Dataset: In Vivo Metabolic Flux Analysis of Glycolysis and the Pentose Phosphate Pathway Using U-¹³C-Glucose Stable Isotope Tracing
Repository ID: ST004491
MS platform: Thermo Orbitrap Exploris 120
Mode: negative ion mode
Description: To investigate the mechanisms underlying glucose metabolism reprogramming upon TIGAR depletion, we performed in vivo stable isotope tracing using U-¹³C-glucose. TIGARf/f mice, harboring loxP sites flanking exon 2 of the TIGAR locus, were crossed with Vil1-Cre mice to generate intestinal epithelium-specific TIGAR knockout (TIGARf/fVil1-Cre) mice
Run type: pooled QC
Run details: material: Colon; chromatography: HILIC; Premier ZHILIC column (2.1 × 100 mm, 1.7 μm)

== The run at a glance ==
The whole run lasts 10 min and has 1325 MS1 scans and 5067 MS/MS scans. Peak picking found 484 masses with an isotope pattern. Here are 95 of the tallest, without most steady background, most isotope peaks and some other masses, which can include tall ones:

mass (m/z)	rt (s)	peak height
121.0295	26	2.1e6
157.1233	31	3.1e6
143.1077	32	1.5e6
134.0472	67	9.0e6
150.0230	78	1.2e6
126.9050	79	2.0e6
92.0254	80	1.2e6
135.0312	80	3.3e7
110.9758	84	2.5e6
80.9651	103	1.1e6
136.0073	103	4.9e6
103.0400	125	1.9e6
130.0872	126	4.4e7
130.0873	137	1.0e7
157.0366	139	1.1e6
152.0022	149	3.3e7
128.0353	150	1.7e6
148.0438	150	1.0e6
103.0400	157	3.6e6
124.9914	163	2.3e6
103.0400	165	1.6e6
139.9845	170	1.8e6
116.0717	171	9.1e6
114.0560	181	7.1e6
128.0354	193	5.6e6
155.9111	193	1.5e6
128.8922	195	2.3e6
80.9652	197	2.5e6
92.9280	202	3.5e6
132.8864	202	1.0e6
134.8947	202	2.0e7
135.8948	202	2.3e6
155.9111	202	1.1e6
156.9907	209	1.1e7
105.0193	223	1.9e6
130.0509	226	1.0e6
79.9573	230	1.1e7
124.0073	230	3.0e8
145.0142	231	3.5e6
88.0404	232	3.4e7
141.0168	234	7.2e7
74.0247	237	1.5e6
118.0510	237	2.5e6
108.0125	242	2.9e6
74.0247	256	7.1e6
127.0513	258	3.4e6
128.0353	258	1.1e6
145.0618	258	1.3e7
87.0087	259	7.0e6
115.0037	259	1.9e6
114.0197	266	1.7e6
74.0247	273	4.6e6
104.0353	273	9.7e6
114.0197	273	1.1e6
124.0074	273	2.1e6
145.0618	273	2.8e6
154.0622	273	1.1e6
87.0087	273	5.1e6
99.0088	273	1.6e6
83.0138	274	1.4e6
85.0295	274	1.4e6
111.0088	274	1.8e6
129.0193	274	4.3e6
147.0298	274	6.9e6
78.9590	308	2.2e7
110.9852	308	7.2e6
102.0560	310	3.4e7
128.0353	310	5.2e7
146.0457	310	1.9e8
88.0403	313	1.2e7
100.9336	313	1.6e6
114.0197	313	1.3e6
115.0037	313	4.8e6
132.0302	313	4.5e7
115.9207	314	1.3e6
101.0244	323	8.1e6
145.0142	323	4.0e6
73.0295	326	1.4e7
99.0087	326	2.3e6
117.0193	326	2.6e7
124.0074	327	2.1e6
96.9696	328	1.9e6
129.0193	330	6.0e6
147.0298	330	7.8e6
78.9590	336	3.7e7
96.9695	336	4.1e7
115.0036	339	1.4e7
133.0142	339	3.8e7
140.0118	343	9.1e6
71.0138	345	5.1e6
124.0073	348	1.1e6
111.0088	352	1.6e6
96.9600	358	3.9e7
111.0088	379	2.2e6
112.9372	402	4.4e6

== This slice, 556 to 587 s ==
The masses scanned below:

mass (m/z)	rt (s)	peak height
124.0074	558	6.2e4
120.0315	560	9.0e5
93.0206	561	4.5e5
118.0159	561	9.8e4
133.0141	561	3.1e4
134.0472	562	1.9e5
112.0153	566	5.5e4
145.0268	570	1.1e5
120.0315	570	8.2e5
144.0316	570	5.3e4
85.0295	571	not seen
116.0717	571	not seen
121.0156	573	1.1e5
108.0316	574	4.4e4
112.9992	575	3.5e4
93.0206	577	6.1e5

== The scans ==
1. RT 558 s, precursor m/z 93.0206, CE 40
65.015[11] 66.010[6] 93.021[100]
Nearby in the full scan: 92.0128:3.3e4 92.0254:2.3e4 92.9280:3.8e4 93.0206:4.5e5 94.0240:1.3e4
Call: C3HN4-; most likely C3H2N4 as [M-H]-. No structure assigned.

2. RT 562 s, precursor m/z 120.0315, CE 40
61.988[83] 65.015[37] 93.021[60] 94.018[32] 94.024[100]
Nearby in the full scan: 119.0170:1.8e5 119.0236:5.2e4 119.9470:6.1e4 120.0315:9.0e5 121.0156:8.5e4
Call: Tentative composition C4H2N5-. Much of the strong signal is not assigned to this ion.

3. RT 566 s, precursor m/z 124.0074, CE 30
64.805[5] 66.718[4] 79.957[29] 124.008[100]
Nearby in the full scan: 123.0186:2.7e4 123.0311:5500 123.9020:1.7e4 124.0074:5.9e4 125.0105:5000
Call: C2H6NO3S-; most likely C2H7NO3S as [M-H]-. No structure assigned. A better scan would help confirm this.
Ranked candidates for C2H7NO3S [M-H]-: Taurine, NCCS(=O)(=O)O: 0.43; dimethylsulfamic acid, CN(C)S(=O)(=O)O: 0.04; something else: 0.53

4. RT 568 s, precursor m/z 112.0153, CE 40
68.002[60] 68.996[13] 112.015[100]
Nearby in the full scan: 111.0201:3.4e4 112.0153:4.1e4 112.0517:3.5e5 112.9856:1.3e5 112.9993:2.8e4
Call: C3H2N3O2-; most likely C3H3N3O2 as [M-H]-. No structure assigned. The spectrum may be mixed.
Peak assignments: 68.002: C2N2O-•; 112.015: C3H2N3O2- precursor

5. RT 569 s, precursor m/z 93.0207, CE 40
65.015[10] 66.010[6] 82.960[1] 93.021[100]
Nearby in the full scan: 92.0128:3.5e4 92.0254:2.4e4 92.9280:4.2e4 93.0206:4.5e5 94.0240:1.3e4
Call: C3HN4-; most likely C3H2N4 as [M-H]-. No structure assigned.

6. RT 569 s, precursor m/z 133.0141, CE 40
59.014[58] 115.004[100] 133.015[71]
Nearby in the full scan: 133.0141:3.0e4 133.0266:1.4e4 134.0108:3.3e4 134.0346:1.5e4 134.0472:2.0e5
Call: Composition C4H5O5-; not identified further. A better scan would help confirm this. The spectrum may be mixed.
Peak assignments: 59.014: C2H3O2-; 115.004: C4H3O4-; 133.015: C4H5O5- precursor

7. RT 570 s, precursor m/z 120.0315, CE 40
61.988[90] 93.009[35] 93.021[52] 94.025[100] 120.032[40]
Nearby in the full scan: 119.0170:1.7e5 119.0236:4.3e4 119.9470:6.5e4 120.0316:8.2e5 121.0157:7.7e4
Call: Tentative composition C4H2N5-. A better scan would help confirm this. Much of the strong signal is not assigned to this ion.

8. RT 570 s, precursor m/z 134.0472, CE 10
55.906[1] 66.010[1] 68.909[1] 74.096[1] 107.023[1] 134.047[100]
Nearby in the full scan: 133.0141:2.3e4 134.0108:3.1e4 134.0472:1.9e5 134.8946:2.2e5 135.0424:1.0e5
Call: Composition C5H4N5-; not identified further.

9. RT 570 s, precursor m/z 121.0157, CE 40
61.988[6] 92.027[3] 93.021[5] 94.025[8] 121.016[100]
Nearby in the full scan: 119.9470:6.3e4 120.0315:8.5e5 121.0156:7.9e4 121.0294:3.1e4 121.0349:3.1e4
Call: Tentative composition C4HN4O-. A better scan would help confirm this.

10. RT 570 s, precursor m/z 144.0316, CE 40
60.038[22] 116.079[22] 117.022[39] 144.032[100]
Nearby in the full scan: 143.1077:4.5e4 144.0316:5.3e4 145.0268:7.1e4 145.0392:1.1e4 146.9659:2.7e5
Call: Composition C6H2N5-; not identified further. A better scan would help confirm this.

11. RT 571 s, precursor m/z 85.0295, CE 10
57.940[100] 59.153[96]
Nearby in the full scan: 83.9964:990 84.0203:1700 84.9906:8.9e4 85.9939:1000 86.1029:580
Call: Tentative composition C4H5O2-. May be an in-source fragment.

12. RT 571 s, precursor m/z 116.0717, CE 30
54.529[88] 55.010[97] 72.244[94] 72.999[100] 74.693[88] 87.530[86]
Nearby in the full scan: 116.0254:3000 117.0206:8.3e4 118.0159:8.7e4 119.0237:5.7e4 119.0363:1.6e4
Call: Tentative composition C5H10NO2-. A better scan would help confirm this. Much of the strong signal is not assigned to this ion.

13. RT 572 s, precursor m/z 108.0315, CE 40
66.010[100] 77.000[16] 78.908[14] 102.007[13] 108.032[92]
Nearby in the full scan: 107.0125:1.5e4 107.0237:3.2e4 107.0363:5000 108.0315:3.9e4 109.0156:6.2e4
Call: C3H2N5-; most likely C3H3N5 as [M-H]-. No structure assigned.

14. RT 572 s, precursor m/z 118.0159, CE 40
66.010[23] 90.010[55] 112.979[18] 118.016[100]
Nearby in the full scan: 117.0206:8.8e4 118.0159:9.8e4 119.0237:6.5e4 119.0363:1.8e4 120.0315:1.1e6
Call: Composition C4N5-; not identified further.

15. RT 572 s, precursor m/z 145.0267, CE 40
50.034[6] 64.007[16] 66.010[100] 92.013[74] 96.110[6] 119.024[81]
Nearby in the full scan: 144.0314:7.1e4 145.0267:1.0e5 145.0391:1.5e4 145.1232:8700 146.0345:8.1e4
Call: C5HN6-; most likely C5H2N6 as [M-H]-. No structure assigned. A better scan would help confirm this.
Peak assignments: 64.007: C3N2-•
Ranked candidates for C5H2N6 [M-H]-: cyano-[(dicyanoamino)methyl]cyanamide, N#CN(C#N)CN(C#N)C#N: 0.08; 6-amino-1,3,5-triazine-2,4-dicarbonitrile, N#Cc1nc(N)nc(C#N)n1: 0.08; cyano(1,3,5-triazin-2-yl)cyanamide, N#CN(C#N)c1ncncn1: 0.03; something else: 0.81

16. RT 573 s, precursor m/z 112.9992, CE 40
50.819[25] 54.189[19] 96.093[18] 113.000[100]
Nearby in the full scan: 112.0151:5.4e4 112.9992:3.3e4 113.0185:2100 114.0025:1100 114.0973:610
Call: Tentative composition C3HN2O3-. A better scan would help confirm this.

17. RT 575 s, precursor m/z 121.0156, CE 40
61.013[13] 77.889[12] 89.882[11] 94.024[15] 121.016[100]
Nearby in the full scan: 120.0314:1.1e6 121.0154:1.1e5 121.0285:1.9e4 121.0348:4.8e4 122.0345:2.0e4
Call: Tentative composition C4HN4O-. A better scan would help confirm this.

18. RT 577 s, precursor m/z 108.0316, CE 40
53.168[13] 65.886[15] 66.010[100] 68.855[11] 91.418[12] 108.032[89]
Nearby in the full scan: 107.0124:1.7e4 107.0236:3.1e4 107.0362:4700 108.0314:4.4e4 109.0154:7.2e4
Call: C3H2N5-; most likely C3H3N5 as [M-H]-. No structure assigned. A better scan would help confirm this.

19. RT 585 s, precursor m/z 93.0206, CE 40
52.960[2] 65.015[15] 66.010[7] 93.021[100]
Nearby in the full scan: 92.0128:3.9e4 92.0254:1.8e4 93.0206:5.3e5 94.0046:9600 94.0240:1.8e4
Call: C3HN4-; most likely C3H2N4 as [M-H]-. No structure assigned.

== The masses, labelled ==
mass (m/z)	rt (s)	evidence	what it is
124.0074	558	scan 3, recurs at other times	probably C2H7NO3S [M-H]- (perhaps background, or a peak's tail)
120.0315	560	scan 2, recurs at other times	tentatively C4H2N5- (the spectrum may be mixed) (perhaps background, or a peak's tail)
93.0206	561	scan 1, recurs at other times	probably C3H2N4 [M-H]- (perhaps background, or a peak's tail)
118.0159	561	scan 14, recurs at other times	probably C4N5- (perhaps background, or a peak's tail)
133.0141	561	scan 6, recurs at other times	probably C4H5O5- (the spectrum may be mixed) (perhaps background, or a peak's tail)
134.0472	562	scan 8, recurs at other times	probably C5H4N5- (perhaps background, or a peak's tail)
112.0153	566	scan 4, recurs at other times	probably C3H3N3O2 [M-H]- (the spectrum may be mixed) (perhaps background, or a peak's tail)
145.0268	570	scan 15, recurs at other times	probably C5H2N6 [M-H]- (perhaps background, or a peak's tail)
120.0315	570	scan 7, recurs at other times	tentatively C4H2N5- (the spectrum may be mixed) (perhaps background, or a peak's tail)
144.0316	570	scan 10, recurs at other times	probably C6H2N5- (perhaps background, or a peak's tail)
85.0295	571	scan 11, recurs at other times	tentatively C4H5O2- (not in the survey scan, so doubtful) (perhaps background, or a peak's tail)
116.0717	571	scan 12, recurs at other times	tentatively C5H10NO2- (the spectrum may be mixed) (not in the survey scan, so doubtful) (perhaps background, or a peak's tail)
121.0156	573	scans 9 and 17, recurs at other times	tentatively C4HN4O- (perhaps background, or a peak's tail)
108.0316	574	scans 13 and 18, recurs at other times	probably C3H3N5 [M-H]- (perhaps background, or a peak's tail)
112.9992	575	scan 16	tentatively C3HN2O3-
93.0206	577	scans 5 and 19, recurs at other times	probably C3H2N4 [M-H]- (perhaps background, or a peak's tail)